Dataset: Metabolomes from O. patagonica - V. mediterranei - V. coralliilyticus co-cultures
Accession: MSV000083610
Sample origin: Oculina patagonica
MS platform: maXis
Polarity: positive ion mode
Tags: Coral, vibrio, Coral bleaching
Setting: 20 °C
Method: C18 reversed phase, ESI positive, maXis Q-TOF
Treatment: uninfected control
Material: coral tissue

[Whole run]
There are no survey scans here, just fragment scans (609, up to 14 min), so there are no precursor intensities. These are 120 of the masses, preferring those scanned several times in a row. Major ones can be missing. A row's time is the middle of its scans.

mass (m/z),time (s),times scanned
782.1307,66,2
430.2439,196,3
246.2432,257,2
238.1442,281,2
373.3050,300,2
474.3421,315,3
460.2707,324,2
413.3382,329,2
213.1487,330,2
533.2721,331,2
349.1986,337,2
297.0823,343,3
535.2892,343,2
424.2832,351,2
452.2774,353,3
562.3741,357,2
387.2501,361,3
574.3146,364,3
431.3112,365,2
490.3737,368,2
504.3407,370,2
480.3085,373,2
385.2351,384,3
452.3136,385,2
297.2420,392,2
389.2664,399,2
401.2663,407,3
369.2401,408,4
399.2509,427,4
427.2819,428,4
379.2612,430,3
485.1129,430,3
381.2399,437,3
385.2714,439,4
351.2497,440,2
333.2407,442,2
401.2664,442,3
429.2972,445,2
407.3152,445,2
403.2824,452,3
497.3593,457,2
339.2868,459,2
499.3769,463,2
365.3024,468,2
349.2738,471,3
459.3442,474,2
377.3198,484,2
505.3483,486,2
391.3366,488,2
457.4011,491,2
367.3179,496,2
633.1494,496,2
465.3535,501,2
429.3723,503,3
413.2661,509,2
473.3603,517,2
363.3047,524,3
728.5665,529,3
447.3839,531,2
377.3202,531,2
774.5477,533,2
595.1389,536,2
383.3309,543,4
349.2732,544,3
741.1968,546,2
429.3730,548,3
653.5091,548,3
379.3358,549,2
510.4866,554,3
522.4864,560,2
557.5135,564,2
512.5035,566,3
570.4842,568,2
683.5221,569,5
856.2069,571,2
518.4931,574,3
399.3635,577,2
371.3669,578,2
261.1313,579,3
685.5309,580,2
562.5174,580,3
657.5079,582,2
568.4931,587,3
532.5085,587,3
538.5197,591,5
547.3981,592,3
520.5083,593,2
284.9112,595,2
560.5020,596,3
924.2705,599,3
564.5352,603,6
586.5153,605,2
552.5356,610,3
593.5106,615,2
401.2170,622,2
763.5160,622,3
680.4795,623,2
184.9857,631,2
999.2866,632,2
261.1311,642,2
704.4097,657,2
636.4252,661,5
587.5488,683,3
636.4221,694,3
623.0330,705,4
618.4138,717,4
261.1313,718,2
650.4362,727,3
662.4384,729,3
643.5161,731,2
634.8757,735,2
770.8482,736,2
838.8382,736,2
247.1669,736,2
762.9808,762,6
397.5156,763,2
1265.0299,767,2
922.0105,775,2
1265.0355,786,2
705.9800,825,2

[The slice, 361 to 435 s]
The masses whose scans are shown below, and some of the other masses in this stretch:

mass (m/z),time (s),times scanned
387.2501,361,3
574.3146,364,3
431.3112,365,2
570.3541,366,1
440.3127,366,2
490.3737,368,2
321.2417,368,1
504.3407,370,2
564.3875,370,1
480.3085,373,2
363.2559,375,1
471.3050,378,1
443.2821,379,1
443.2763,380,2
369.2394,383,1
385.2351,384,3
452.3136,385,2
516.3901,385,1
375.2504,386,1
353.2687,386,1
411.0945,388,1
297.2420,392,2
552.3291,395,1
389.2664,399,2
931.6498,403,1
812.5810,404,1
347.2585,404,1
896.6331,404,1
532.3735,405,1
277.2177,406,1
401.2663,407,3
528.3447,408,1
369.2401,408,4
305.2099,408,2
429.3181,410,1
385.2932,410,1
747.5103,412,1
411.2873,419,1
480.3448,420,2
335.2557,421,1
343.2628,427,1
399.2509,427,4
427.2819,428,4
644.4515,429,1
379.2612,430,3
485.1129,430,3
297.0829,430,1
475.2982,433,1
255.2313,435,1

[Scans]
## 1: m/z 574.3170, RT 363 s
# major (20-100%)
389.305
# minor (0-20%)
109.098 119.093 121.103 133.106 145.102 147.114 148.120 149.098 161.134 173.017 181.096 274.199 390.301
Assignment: A weak lead: LPS 22:4, C28H48NO9P, [M+H]+.
Peak formulas, by exact mass:
- 390.301 C24H40NO3+
- 389.305 C25H41O3+
- 161.134 C12H17+
- 145.102 C11H13+

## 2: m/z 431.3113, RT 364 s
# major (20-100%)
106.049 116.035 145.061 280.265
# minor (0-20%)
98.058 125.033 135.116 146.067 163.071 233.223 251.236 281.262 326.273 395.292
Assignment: [M+H]+ of C22H42N2O6; a weak lead is N-3-hydroxy-13-methyl-hexadecanoyl glycyl-serine, CC(C)CCCCCCCCCCCC(O)CC(=O)NCC(=O)NC(CO)C(=O)O or something close to it. Likely class: Carboxylic acids and derivatives.
Peak formulas, by exact mass:
- 395.292 C22H39N2O4+ (2 H2O lost)
- 280.265 C18H34NO+
- 251.236 C17H31O+
- 233.223 C12H29N2O2+
- 163.071 C5H11N2O4+
- 145.061 C5H9N2O3+
- 135.116 C10H15+
- 116.035 C4H6NO3+
- 106.049 C3H8NO3+

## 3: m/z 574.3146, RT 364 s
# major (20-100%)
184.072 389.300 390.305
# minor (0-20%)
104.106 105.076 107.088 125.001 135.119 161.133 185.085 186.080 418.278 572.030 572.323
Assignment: A weak lead: LPS 22:4, C28H48NO9P, [M+H]+.
Peak formulas, by exact mass:
- 184.072 C5H15NO4P+
- 161.133 C12H17+
- 125.001 C2H6O4P+

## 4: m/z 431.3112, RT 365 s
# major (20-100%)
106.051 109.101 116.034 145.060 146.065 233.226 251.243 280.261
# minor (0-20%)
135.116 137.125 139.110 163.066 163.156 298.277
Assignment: Fragments with one fitting formula: 163.156 C6H19N4O+, 145.060 C5H9N2O3+, 116.034 C4H6NO3+. No formula scored well. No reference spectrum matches.

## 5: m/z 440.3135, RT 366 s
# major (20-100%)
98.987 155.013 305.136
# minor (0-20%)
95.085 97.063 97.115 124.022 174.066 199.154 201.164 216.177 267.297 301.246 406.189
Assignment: Tentative composition C21H47NO6P+.

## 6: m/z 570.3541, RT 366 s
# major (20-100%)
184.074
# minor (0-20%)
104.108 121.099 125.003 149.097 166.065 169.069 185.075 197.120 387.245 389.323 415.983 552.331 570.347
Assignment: [M+H]+ of LPC 22:5, C30H52NO7P (rule-based lipid annotation).
Peak formulas, by exact mass:
- 184.074 C5H15NO4P+
- 104.108 C5H14NO+

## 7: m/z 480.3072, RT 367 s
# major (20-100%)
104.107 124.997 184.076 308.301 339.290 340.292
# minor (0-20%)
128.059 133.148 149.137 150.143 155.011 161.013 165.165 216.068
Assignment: Ion formula C23H47NO7P+; adduct and structure open. Likely class: Glycerophospholipids.
Peak formulas, by exact mass:
- 339.290 C21H39O3+
- 184.076 C12H10NO+
- 165.165 C12H21+
- 155.011 C3H8O5P+
- 104.107 C5H14NO+

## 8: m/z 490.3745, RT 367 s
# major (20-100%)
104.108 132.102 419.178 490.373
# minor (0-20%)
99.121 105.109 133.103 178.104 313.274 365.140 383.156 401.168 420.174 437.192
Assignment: Likely LDGCC 16:0, CCCCCCCCCCCCCCCC(=O)OCC(O)COC(OCC[N+](C)(C)C)C(=O)[O-] or a close isomer (C26H51NO7, [M+H]+).
Peak formulas, by exact mass:
- 490.373 precursor
- 313.274 C19H37O3+
- 132.102 C6H14NO2+
- 104.108 C5H14NO+
Ranked candidates:
- LDGCC 16:0, CCCCCCCCCCCCCCCC(=O)OCC(O)COC(OCC[N+](C)(C)C)C(=O)[O-] as [M+H]+: 0.21
- LDGCC 16:0, CCCCCCCCCCCCCCCC(=O)OCC(O)COC(OCC[N+](C)(C)C)C(=O)O as [M]+: 0.04
- other: 0.75

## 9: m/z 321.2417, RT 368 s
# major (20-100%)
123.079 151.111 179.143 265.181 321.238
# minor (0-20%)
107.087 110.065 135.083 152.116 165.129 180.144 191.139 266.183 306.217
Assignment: Losses from the precursor: C4H8 to 265.181. Tentative formulas, best first: C20H33O3+ 0.93. Under C20H33O3+: assigned product ions: 265.181 C16H25O3+, 179.143 C12H19O+, 165.129 C11H17O+, 151.111 C10H15O+, 107.087 C8H11+. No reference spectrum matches.

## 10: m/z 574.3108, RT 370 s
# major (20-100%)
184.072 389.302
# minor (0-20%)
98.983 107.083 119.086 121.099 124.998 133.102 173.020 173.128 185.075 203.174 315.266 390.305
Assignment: Ion formula C28H49NO9P+; adduct and structure open. Likely class: Glycerophospholipids.
Peak formulas, by exact mass:
- 315.266 C22H35O+
- 173.020 C3H10O6P+
- 133.102 C10H13+
- 119.086 C9H11+
- 98.983 H4O4P+

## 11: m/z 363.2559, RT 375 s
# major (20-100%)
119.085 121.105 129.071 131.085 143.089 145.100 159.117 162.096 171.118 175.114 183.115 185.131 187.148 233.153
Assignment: Tentative composition C22H35O4+. This ion alone may not settle the call. Some main peaks are unassigned, so the spectrum may be mixed.

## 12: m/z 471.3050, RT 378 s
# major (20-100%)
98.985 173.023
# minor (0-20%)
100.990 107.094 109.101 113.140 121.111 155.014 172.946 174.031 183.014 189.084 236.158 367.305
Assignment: A weak lead: LPG O-16:0, C22H47O8P, [M+H]+. A better scan would help confirm this.
Peak formulas, by exact mass:
- 109.101 C8H13+
- 98.985 H4O4P+

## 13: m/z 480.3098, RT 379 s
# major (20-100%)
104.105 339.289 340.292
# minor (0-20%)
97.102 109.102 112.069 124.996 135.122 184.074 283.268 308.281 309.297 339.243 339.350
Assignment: Ion formula C23H47NO7P+; adduct and structure open. Likely class: Glycerophospholipids.
Peak formulas, by exact mass:
- 339.289 C21H39O3+
- 184.074 C5H15NO4P+
- 109.102 C8H13+
- 97.102 C7H13+

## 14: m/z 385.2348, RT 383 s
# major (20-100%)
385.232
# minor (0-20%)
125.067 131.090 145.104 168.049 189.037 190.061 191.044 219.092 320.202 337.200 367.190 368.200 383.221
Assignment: Ion formula C22H34NaO4+; adduct and structure open. This ion alone may not settle the call.

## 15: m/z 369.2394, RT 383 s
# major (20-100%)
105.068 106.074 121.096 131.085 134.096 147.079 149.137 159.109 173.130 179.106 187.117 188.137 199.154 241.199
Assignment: Fragments with one fitting formula: 134.096 C9H12N+, 121.096 C4H13N2O2+. No formula scored well. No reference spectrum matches.

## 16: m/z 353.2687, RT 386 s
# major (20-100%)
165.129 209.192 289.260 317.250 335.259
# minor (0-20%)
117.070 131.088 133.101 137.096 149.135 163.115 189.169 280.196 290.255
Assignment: Ion formula C21H37O4+; adduct and structure open. Some main peaks are unassigned, so the spectrum may be mixed.

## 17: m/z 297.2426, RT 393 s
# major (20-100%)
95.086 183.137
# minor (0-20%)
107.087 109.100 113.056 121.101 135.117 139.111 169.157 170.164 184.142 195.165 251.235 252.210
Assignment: Ion C18H33O3+, likely [M+H]+ of C18H32O3; structure open.
Peak formulas, by exact mass:
- 183.137 C11H19O2+
- 135.117 C10H15+
- 121.101 C9H13+
- 95.086 C7H11+

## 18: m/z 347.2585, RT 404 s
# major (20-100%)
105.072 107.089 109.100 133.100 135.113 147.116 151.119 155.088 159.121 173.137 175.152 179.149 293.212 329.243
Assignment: Tentative composition C22H35O3+. Some main peaks are unassigned, so the spectrum may be mixed.

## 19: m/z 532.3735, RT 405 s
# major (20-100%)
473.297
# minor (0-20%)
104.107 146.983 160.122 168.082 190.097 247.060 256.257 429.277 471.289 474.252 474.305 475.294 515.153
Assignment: A weak lead: LPC O-18:0, C26H56NO6P, [M+Na]+.
Peak formulas, by exact mass:
- 473.297 C23H47NaO6P+ (C3H9N lost)
- 429.277 C21H43NaO5P+
- 104.107 C5H14NO+

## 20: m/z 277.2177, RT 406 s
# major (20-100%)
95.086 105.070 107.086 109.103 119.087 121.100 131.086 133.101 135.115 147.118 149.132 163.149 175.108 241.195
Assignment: Ion formula C18H29O2+; adduct and structure open.
Peak formulas, by exact mass:
- 241.195 C18H25+ (2 H2O lost)
- 163.149 C12H19+
- 149.132 C11H17+
- 147.118 C11H15+
- 133.101 C10H13+
- 131.086 C10H11+
- 121.100 C9H13+
- 107.086 C8H11+
- 105.070 C8H9+
- 95.086 C7H11+

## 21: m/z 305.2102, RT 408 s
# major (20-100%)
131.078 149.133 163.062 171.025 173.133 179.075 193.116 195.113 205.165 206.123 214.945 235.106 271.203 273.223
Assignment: Tentative composition C19H29O3+.

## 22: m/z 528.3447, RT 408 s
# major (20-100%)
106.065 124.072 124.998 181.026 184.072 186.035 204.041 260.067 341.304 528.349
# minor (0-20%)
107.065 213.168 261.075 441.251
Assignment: Ion C28H51NO6P+, likely [M+H]+ of C28H50NO6P; structure open. Likely class: Glycerophospholipids.
Peak formulas, by exact mass:
- 528.349 precursor
- 341.304 C21H41O3+
- 260.067 C10H15NO5P+
- 204.041 C7H11NO4P+
- 184.072 C5H15NO4P+
- 181.026 C5H10O5P+
- 106.065 C7H8N+
Ranked candidates for C28H50NO6P [M+H]+:
- CCCCCCCCCCCCCCCCCC1OCC(COP(=O)([O-])OCC[n+]2ccccc2)O1: 0.45
- other: 0.55

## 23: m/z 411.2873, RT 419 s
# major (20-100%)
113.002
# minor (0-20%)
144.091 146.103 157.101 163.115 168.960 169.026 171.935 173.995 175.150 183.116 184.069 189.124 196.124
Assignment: Ion C20H44O6P+, likely [M+H]+ of C20H43O6P; structure open. Some main peaks are unassigned, so the spectrum may be mixed.

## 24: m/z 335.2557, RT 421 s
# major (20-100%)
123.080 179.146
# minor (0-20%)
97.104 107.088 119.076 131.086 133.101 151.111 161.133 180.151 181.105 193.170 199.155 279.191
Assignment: Tentative composition C21H35O3+. A better scan would help confirm this. Some main peaks are unassigned, so the spectrum may be mixed.

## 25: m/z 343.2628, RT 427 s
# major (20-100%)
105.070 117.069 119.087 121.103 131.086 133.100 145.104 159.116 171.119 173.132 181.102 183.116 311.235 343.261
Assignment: A weak lead: FA 22:6 methyl ester, C23H34O2, [M+H]+.
Peak formulas, by exact mass:
- 343.261 precursor
- 311.235 C22H31O+ (CH4O lost)
- 183.116 C14H15+
- 181.102 C14H13+
- 173.132 C13H17+
- 159.116 C12H15+
- 133.100 C10H13+
- 131.086 C10H11+
- 119.087 C9H11+
- 117.069 C9H9+
- 105.070 C8H9+

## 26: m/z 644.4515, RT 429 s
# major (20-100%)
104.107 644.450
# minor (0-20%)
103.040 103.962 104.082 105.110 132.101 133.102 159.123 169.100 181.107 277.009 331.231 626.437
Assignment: Likely CCC=CCC=CCC=CCC=CCC=CCC=CCC=CCCCCCC(=O)OCC(O)COC(OCC[N+](C)(C)C)C(=O)[O-] or a close isomer (C38H61NO7, [M+H]+).
Peak formulas, by exact mass:
- 644.450 precursor
- 169.100 C13H13+
- 132.101 C6H14NO2+
- 104.107 C5H14NO+

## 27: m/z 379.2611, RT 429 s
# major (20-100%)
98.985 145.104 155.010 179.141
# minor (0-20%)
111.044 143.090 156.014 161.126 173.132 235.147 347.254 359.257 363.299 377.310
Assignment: Tentative composition C19H40O5P+.
Peak formulas, by exact mass:
- 235.147 C11H24O3P+
- 173.132 C13H17+
- 155.010 C3H8O5P+
- 111.044 C6H7O2+
- 98.985 H4O4P+
Ranked candidates for C19H39O5P [M+H]+:
- CCCCCCCCCCCCCCCCOCC1COP(=O)(O)O1: 0.10
- other: 0.90

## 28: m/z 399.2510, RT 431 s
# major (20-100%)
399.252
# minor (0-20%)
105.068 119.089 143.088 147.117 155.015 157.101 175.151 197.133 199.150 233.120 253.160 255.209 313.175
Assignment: Tentative composition C23H36NaO4+. A better scan would help confirm this.

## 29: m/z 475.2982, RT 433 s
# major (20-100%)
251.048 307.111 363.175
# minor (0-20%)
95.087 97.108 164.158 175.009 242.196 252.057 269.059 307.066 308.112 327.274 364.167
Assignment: Ion C28H44O4P+, likely [M+H]+ of C28H43O4P; structure open. Likely class: Organic phosphoric acids and derivatives.
Peak formulas, by exact mass:
- 363.175 C20H28O4P+
- 307.111 C16H20O4P+
Ranked candidates for C28H43O4P [M+H]+:
- bis(2,4-ditert-butylphenyl) hydrogen phosphate, CC(C)(C)c1ccc(OP(=O)(O)Oc2ccc(C(C)(C)C)cc2C(C)(C)C)c(C(C)(C)C)c1: 0.38
- bis(4-tert-butylphenyl) 2-ethylhexyl phosphate, CCCCC(CC)COP(=O)(Oc1ccc(C(C)(C)C)cc1)Oc1ccc(C(C)(C)C)cc1: 0.10
- CC(C)(C)CC(C)(C)c1ccc(OP(=O)(O)Oc2ccc(C(C)(C)CC(C)(C)C)cc2)cc1: 0.05
- other: 0.47

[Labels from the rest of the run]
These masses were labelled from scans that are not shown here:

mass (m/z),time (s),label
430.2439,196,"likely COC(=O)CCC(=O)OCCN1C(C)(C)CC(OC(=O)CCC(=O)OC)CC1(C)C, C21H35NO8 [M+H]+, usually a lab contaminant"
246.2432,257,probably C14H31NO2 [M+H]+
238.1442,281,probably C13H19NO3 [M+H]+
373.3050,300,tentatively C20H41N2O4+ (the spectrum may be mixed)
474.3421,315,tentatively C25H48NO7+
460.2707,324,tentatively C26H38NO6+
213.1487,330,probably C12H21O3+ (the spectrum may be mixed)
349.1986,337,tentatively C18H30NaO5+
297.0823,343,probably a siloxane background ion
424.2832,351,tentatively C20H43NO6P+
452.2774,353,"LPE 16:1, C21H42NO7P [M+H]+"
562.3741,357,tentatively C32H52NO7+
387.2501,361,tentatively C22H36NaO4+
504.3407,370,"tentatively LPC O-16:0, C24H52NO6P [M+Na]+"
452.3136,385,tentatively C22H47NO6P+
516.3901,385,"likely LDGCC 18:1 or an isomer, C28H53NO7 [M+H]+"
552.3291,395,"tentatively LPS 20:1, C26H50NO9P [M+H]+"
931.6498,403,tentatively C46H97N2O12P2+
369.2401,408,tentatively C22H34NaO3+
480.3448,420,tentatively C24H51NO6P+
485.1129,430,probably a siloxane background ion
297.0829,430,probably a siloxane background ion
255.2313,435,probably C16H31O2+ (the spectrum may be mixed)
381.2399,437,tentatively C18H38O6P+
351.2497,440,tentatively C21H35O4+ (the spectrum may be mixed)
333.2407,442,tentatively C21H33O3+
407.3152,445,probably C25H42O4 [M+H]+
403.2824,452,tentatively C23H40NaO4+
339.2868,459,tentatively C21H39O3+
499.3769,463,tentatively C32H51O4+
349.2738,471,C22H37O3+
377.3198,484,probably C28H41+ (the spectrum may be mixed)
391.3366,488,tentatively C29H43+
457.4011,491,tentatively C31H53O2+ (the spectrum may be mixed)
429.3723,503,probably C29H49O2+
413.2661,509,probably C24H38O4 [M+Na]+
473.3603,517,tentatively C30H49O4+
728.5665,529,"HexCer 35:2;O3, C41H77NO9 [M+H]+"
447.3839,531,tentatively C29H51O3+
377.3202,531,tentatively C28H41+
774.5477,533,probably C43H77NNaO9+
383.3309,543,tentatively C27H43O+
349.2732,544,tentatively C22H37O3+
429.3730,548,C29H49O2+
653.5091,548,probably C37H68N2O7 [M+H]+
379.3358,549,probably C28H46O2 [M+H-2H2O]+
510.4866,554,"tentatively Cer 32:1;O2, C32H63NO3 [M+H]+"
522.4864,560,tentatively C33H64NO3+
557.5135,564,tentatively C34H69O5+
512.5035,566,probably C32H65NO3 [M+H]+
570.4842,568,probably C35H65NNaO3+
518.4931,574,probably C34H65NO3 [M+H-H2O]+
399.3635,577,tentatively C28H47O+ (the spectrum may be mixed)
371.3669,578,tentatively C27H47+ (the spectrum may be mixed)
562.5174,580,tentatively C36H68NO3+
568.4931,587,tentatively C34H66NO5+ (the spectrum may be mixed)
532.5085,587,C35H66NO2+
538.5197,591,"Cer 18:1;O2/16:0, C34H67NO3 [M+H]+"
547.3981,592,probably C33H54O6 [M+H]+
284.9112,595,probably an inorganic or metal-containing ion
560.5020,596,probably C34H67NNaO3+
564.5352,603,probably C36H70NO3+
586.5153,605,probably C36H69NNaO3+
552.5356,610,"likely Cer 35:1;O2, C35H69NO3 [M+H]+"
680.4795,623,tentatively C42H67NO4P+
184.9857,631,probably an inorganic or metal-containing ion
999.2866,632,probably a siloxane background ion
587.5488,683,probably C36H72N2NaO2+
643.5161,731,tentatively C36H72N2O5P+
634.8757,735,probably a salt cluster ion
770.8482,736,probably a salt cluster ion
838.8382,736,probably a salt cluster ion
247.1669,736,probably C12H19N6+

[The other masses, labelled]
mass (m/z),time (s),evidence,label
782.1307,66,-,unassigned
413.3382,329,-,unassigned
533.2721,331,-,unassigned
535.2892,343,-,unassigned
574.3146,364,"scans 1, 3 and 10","tentatively LPS 22:4, C28H48NO9P [M+H]+"
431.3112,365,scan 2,"tentatively N-3-hydroxy-13-methyl-hexadecanoyl glycyl-serine or an isomer, C22H42N2O6 [M+H]+"
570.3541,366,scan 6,"LPC 22:5, C30H52NO7P [M+H]+"
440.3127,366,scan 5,tentatively C21H47NO6P+
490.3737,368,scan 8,"likely LDGCC 16:0 or an isomer, C26H51NO7 [M+H]+"
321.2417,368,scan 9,unassigned
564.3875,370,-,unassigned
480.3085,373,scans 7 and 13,C23H47NO7P+
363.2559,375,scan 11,tentatively C22H35O4+ (the spectrum may be mixed)
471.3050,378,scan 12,"tentatively LPG O-16:0, C22H47O8P [M+H]+"
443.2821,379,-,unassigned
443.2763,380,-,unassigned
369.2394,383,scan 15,unassigned
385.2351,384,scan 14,probably C22H34NaO4+
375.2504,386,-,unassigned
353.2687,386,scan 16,probably C21H37O4+ (the spectrum may be mixed)
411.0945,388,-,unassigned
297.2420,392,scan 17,probably C18H32O3 [M+H]+
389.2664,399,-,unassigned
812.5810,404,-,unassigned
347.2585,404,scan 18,tentatively C22H35O3+ (the spectrum may be mixed)
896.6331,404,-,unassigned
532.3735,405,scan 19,"tentatively LPC O-18:0, C26H56NO6P [M+Na]+"
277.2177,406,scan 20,C18H29O2+
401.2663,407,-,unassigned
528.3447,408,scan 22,probably C28H50NO6P [M+H]+
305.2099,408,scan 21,tentatively C19H29O3+
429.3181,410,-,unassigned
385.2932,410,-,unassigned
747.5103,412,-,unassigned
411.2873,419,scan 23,probably C20H43O6P [M+H]+ (the spectrum may be mixed)
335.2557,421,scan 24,tentatively C21H35O3+ (the spectrum may be mixed)
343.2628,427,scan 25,"tentatively FA 22:6 methyl ester, C23H34O2 [M+H]+"
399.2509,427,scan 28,tentatively C23H36NaO4+
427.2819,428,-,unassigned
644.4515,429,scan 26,"likely CCC=CCC=CCC=CCC=CCC=CCC=CCC=CCCCCCC(=O)OCC(O)COC(OCC[N+](C)(C)C)C(=O)[O-] or an isomer, C38H61NO7 [M+H]+"
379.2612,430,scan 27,tentatively C19H40O5P+
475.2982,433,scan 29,probably C28H43O4P [M+H]+
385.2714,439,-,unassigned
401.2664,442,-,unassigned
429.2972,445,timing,probably [M+Na]+ of the molecule that gives 407.3152 (C25H42O4)
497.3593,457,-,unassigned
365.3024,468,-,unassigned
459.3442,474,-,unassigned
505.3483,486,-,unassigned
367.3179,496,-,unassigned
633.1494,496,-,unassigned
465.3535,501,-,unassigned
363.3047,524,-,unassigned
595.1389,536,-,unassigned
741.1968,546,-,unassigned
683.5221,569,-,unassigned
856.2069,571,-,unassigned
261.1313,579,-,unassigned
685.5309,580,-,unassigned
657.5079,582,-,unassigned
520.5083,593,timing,probably [M+H-H2O]+ of the molecule that gives 538.5197 (Cer 18:1;O2/16:0)
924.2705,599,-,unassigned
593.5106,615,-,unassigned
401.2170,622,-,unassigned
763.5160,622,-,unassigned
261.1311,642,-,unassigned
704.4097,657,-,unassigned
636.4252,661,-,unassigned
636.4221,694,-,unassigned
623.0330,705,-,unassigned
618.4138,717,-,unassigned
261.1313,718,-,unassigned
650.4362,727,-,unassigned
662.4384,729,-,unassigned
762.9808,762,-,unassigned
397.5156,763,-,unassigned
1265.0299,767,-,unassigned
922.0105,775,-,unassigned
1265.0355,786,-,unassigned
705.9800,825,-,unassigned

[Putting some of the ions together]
- At 445 s, 2 masses probably come from one molecule, C25H42O4: 407.3152 [M+H]+ and 429.2972 [M+Na]+.
- At 591 s, 2 masses probably come from one molecule, Cer 18:1;O2/16:0 (C34H67NO3): 538.5197 [M+H]+ and 520.5083 [M+H-H2O]+.